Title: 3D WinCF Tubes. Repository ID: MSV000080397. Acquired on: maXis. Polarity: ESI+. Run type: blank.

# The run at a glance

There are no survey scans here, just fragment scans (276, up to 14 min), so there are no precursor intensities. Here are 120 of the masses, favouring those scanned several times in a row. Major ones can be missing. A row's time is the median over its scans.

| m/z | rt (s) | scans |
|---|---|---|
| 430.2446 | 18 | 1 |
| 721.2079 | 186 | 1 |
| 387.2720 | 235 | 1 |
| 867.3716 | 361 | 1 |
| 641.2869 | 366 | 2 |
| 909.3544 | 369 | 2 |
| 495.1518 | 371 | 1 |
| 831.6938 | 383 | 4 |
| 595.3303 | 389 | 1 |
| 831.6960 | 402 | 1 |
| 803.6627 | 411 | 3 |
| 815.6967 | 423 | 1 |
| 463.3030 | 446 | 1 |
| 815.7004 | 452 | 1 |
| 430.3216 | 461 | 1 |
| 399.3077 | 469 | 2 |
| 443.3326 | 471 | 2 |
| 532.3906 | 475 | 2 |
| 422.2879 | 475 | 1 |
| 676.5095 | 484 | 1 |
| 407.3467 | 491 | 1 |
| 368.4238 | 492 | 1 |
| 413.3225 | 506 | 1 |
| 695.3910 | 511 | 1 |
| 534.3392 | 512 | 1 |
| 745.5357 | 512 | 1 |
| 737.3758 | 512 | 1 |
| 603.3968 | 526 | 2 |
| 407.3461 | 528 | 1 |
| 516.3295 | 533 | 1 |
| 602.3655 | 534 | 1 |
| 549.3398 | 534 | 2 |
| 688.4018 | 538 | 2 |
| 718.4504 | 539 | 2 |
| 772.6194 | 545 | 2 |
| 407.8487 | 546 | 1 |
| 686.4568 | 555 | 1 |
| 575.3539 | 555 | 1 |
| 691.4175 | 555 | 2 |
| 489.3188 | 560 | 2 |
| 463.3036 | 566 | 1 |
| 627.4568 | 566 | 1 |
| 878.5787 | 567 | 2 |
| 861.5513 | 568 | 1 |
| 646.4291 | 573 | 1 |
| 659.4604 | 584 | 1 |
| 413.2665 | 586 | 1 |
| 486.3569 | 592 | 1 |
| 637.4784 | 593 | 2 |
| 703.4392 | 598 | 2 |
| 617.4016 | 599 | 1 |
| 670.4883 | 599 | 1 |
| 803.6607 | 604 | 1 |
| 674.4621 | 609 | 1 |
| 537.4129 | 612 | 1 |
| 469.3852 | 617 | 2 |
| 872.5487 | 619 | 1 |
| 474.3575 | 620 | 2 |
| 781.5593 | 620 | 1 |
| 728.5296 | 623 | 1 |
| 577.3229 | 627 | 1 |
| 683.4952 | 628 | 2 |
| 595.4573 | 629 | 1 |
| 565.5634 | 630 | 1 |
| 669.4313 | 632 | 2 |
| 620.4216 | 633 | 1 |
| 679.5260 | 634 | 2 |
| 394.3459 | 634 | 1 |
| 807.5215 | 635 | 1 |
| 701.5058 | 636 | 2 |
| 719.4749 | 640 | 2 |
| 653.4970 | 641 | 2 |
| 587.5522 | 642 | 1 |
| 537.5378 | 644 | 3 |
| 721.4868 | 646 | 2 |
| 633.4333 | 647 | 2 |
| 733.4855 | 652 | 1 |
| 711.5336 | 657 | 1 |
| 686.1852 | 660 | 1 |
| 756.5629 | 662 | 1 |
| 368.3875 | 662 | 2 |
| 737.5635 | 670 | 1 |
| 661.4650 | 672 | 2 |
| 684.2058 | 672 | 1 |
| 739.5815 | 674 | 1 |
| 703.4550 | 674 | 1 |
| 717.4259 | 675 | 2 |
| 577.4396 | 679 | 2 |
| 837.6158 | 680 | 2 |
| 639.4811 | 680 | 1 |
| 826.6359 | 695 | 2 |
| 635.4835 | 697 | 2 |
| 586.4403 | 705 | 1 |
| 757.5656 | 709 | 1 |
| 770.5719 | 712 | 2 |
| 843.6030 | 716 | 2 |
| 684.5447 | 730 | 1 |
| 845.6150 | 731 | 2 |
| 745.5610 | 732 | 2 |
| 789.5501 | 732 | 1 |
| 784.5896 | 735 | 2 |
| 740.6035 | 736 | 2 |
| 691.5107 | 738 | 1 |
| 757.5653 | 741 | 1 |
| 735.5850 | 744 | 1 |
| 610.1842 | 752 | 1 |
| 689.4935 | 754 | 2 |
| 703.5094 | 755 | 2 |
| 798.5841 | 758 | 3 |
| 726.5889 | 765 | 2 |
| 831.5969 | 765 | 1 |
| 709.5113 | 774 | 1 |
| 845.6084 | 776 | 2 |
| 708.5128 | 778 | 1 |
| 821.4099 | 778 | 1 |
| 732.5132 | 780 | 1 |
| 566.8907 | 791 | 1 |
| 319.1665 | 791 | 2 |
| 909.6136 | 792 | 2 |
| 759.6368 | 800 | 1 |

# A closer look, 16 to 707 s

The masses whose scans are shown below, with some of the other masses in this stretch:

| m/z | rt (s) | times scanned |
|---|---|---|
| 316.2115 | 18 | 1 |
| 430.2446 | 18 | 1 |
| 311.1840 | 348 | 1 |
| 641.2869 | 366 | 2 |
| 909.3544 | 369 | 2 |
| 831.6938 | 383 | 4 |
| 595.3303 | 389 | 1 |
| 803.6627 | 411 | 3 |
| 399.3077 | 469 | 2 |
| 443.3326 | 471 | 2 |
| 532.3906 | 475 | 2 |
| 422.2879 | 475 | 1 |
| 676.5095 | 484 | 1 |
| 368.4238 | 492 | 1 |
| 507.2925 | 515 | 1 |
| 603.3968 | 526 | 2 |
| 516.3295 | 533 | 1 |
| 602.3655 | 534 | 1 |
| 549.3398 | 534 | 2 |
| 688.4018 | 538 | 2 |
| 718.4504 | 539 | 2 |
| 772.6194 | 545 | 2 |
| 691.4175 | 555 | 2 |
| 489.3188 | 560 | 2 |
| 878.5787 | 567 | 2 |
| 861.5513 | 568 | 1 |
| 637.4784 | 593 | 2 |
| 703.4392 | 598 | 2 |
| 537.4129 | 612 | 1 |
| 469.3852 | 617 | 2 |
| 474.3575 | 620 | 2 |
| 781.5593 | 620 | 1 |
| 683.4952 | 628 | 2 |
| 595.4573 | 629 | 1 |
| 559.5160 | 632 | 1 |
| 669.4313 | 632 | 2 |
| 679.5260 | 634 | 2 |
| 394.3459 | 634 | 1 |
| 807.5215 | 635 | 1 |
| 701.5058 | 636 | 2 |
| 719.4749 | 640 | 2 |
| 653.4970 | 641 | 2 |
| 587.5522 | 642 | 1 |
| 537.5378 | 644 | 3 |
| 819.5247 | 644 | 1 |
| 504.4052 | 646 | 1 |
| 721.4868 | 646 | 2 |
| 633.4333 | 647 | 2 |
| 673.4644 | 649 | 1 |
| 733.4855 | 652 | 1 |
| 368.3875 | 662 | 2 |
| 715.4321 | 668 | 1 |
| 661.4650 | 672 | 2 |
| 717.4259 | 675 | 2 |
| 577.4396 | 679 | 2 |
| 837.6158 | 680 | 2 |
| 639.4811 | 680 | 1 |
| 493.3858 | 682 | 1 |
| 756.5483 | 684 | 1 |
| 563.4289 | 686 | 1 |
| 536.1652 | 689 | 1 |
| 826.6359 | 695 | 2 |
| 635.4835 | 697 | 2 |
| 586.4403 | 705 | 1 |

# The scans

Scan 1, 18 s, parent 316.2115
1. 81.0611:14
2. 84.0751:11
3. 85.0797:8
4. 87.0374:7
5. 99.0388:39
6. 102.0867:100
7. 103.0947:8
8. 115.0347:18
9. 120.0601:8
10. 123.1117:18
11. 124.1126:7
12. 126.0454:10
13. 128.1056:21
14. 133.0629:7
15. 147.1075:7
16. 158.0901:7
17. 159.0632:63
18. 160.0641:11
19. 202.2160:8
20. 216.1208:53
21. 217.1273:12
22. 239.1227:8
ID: Likely formula C16H29NO5 ([M+H]+, ion C16H30NO5+). Much of the strong signal is not assigned to this ion.

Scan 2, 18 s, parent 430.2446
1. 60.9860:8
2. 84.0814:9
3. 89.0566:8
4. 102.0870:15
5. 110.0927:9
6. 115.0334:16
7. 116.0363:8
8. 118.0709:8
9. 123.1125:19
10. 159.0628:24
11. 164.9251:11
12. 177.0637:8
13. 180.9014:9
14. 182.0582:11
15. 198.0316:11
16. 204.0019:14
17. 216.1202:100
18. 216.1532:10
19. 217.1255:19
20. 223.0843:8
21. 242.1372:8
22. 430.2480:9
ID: Ion formula C21H36NO8+; adduct and structure open. A better scan would help confirm this. Much of the strong signal is not assigned to this ion.

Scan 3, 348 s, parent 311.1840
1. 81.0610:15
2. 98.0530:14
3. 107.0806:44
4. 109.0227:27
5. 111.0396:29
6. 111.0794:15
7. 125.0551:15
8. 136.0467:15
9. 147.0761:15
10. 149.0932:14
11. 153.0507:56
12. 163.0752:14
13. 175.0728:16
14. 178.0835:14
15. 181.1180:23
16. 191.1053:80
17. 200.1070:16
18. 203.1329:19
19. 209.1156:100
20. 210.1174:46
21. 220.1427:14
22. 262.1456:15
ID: Tentative composition C17H27O5+. A better scan would help confirm this. Much of the strong signal is not assigned to this ion.

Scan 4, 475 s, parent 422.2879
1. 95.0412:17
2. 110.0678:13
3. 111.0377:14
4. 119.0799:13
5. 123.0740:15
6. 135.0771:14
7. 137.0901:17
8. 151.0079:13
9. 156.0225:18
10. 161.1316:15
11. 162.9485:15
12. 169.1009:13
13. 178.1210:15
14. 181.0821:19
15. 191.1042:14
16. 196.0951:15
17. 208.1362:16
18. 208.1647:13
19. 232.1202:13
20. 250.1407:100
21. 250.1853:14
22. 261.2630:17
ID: Low-mass fragments fit 169.1009 C13H13+, 119.0799 C4H11N2O2+. Formula: undetermined. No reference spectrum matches.

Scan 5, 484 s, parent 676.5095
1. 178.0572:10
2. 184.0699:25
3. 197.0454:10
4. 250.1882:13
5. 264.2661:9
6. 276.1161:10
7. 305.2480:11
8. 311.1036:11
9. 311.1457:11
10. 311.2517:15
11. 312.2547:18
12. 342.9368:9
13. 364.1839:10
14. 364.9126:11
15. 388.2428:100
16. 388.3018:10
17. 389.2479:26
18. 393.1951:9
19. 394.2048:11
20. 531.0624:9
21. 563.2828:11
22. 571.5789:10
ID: Tentative composition C40H70NO7+. A better scan would help confirm this.

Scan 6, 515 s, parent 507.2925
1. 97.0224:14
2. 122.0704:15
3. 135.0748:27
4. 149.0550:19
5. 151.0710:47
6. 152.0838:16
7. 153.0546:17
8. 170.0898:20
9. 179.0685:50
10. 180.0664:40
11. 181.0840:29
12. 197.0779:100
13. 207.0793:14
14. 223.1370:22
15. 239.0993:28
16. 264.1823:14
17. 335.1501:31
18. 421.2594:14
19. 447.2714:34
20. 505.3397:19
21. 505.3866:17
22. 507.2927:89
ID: Neutral losses: C2H4O2 to 447.2714. Formula: undetermined. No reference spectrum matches.

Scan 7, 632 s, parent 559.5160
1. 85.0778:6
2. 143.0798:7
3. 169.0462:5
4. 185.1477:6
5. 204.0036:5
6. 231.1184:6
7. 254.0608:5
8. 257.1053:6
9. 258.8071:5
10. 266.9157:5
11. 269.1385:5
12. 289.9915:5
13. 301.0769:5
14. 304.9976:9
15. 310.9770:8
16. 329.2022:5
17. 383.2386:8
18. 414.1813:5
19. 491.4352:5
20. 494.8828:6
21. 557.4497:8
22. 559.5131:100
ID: Tentative composition C34H68N2NaO2+. Another ion of the same compound would help confirm this.

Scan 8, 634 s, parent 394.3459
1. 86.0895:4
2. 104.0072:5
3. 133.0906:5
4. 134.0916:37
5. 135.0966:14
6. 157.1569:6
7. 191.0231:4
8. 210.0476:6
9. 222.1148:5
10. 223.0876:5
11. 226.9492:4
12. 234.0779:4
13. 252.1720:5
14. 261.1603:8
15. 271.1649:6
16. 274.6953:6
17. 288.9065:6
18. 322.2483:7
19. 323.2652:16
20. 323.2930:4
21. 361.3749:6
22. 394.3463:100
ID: Tentative composition C28H44N+.

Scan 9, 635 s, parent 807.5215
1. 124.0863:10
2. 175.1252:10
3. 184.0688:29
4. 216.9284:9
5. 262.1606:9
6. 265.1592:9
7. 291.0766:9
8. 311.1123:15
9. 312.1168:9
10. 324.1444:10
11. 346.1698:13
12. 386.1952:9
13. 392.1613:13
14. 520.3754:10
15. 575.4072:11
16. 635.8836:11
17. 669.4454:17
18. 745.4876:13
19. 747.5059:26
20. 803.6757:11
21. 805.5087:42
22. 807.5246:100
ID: Tentative composition C44H81KO8P+. Another ion of the same compound would help confirm this.

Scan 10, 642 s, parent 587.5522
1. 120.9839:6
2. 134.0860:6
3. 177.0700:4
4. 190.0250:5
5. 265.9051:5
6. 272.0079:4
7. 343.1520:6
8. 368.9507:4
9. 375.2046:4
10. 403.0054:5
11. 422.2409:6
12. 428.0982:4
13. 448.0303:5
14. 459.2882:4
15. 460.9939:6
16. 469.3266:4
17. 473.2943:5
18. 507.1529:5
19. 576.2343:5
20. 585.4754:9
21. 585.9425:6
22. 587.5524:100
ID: Tentative composition C36H72N2NaO2+. Another ion of the same compound would help confirm this.

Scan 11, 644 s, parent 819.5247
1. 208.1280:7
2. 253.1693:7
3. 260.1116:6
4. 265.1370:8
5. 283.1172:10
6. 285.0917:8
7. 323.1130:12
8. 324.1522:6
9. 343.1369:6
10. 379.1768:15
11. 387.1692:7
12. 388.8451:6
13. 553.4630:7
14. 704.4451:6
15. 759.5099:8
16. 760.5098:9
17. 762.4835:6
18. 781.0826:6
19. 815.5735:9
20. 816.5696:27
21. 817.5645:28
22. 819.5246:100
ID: Tentative composition C44H76NaO12+. A better scan would help confirm this.

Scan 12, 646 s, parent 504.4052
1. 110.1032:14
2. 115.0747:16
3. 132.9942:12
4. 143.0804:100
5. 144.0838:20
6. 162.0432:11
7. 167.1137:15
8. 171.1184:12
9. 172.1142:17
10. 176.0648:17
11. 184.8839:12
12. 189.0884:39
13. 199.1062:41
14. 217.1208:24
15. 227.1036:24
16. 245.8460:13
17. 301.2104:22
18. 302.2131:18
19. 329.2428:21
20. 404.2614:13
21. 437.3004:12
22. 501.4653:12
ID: Tentative composition C31H54NO4+. Much of the strong signal is not assigned to this ion.

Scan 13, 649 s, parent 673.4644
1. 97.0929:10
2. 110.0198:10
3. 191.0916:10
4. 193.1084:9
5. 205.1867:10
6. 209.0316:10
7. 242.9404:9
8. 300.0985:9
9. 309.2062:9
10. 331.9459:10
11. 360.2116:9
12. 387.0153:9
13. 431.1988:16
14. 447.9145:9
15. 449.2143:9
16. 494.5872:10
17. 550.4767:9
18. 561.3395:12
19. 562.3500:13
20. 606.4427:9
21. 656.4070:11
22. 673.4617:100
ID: Tentative composition C40H65O8+. A better scan would help confirm this.

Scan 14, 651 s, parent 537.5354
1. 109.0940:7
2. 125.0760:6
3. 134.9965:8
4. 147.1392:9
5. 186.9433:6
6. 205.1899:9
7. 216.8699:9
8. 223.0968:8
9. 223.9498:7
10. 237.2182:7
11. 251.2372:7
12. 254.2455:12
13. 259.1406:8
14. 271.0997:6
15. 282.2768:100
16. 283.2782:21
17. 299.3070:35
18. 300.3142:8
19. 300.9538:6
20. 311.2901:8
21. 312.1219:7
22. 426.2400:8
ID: Tentative composition C34H69N2O2+. A better scan would help confirm this. (p = 0.77).
Structure candidates for C34H68N2O2 [M+H]+, most likely first:
- N-[2-(hexadecanoylamino)ethyl]hexadecanamide, CCCCCCCCCCCCCCCC(=O)NCCNC(=O)CCCCCCCCCCCCCCC, p=0.16
- 2-hexyl-N-[2-(2-hexyldecanoylamino)ethyl]decanamide, CCCCCCCCC(CCCCCC)C(=O)NCCNC(=O)C(CCCCCC)CCCCCCCC, p=0.03
- none of these, p=0.81
Fragment ions:
- m/z 299.3070 C18H39N2O+
- m/z 282.2768 C18H36NO+
- m/z 254.2455 C16H32NO+
- m/z 251.2372 C17H31O+
- m/z 205.1899 C10H25N2O2+

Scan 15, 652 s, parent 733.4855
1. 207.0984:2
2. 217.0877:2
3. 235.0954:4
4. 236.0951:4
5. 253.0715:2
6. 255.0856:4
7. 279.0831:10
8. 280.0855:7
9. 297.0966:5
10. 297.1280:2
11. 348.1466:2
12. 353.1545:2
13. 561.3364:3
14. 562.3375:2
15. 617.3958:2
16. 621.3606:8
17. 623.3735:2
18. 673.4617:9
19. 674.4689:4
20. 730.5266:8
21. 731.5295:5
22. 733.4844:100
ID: Neutral losses: C2H4O2 to 673.4617. Formula: undetermined. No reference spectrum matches.

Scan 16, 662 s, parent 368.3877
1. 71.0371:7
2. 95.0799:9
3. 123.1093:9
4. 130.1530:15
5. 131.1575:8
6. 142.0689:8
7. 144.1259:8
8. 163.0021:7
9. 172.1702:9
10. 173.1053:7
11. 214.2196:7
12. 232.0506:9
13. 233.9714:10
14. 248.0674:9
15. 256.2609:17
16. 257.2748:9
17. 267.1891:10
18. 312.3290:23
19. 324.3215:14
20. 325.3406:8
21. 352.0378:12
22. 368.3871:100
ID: Tentative composition C24H50NO+. A better scan would help confirm this.

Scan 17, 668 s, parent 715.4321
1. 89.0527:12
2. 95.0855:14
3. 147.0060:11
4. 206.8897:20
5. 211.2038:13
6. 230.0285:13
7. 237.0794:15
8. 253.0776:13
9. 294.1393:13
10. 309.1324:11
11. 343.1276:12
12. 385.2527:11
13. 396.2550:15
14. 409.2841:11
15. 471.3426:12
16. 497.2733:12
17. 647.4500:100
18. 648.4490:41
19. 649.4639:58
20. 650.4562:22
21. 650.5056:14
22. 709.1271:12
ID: Low-mass fragments fit 95.0855 C7H11+. Ranked ion formulas (unconfirmed): C39H65NaO8P+, score 0.11. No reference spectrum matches.

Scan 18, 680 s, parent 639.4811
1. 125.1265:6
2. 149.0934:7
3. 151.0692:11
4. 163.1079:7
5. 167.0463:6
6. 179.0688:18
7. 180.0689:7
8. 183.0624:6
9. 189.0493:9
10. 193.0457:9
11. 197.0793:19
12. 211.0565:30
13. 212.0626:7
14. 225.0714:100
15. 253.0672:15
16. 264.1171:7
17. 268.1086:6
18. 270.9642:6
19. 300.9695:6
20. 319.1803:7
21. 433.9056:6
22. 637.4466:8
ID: Tentative composition C37H67O8+. Another ion of the same compound would help confirm this.

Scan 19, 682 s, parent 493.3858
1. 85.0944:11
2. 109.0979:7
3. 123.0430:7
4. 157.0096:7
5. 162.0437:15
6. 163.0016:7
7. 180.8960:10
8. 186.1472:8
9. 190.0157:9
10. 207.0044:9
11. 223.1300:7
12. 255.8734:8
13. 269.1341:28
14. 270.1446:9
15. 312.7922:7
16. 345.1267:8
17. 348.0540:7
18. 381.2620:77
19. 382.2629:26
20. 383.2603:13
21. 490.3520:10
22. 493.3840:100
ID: Tentative composition C28H54NaO5+. A better scan would help confirm this.

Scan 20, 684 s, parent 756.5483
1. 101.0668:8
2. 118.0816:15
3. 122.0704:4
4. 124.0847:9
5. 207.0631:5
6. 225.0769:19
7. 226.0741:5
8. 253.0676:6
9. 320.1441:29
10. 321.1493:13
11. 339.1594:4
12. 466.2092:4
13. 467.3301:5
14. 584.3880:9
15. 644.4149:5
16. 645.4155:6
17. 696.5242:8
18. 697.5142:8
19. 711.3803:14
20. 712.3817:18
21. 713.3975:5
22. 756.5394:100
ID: Neutral losses: C2H4O2 to 696.5242. Formula: undetermined. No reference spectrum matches.

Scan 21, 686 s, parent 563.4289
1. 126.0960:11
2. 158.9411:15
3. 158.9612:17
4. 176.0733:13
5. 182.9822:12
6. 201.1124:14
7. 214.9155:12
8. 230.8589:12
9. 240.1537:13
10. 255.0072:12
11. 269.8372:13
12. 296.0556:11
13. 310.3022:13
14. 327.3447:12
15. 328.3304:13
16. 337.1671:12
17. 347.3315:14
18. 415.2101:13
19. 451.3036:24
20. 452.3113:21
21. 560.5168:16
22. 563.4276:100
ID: Tentative composition C32H60NaO6+.

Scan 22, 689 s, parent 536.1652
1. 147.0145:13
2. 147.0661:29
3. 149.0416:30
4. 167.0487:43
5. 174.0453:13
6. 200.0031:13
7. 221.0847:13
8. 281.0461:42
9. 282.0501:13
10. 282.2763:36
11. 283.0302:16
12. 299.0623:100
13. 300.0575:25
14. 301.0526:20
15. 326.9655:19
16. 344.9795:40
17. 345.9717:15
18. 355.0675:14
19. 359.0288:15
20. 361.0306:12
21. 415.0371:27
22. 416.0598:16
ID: Likely siloxane background ion. A better scan would help confirm this. (p = 0.93)

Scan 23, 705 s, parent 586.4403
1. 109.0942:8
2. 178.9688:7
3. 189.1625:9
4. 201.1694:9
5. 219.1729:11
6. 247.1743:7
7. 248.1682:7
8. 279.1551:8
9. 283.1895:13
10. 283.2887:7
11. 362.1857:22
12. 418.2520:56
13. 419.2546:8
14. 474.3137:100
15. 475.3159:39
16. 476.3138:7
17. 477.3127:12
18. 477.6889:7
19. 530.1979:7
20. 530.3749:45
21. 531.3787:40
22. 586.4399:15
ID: Tentative composition C38H56N3O2+. A better scan would help confirm this. (p = 0.73).
Fragment ions:
- m/z 586.4399 C38H56N3O2+ (precursor)
- m/z 530.3749 C34H48N3O2+ (C4H8 lost)
- m/z 474.3137 C30H40N3O2+ (C8H16 lost)
- m/z 362.1857 C22H24N3O2+
- m/z 219.1729 C15H23O+
- m/z 189.1625 C14H21+

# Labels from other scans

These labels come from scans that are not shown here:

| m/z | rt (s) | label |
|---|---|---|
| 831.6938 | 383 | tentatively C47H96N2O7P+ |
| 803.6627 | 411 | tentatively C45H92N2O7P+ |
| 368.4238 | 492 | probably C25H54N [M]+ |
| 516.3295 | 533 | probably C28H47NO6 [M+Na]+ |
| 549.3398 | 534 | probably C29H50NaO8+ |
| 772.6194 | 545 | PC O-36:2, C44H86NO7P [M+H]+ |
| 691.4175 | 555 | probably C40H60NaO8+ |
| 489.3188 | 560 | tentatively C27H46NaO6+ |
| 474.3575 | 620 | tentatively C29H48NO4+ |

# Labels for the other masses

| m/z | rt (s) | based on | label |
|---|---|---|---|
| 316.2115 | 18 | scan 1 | probably C16H29NO5 [M+H]+ (the spectrum may be mixed) |
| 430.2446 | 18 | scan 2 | probably C21H36NO8+ (the spectrum may be mixed) |
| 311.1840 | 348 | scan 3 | tentatively C17H27O5+ (the spectrum may be mixed) |
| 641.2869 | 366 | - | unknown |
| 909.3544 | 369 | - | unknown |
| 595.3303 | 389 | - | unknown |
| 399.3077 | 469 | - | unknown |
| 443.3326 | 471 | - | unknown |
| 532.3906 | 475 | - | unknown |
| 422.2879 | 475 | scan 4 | unknown |
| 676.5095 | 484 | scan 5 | tentatively C40H70NO7+ |
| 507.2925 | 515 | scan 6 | unknown |
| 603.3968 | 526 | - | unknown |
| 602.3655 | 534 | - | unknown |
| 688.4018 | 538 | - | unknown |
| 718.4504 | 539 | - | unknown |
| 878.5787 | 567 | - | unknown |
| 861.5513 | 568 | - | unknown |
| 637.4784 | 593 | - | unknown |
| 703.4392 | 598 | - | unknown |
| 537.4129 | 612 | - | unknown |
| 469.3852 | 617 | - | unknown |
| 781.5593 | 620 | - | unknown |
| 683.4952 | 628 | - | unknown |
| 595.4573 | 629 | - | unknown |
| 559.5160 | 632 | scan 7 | tentatively C34H68N2NaO2+ |
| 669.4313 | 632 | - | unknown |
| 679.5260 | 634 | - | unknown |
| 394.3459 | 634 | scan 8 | tentatively C28H44N+ |
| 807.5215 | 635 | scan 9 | tentatively C44H81KO8P+ |
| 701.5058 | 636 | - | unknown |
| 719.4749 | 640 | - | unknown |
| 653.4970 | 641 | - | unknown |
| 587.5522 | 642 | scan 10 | tentatively C36H72N2NaO2+ |
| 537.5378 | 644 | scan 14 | tentatively C34H69N2O2+ |
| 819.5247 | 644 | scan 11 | tentatively C44H76NaO12+ |
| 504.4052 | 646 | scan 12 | tentatively C31H54NO4+ (the spectrum may be mixed) |
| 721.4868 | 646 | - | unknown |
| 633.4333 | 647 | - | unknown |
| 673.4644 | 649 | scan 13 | tentatively C40H65O8+ |
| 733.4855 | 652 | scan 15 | unknown |
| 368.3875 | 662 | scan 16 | tentatively C24H50NO+ |
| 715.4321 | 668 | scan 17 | unknown |
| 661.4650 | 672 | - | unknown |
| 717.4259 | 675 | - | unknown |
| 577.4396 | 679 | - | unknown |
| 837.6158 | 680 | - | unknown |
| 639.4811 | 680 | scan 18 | tentatively C37H67O8+ |
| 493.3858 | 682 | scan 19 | tentatively C28H54NaO5+ |
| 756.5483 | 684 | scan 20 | unknown |
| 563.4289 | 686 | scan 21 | tentatively C32H60NaO6+ |
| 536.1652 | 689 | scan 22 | probably a siloxane background ion |
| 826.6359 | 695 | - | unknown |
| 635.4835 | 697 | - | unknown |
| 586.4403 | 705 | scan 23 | tentatively C38H56N3O2+ |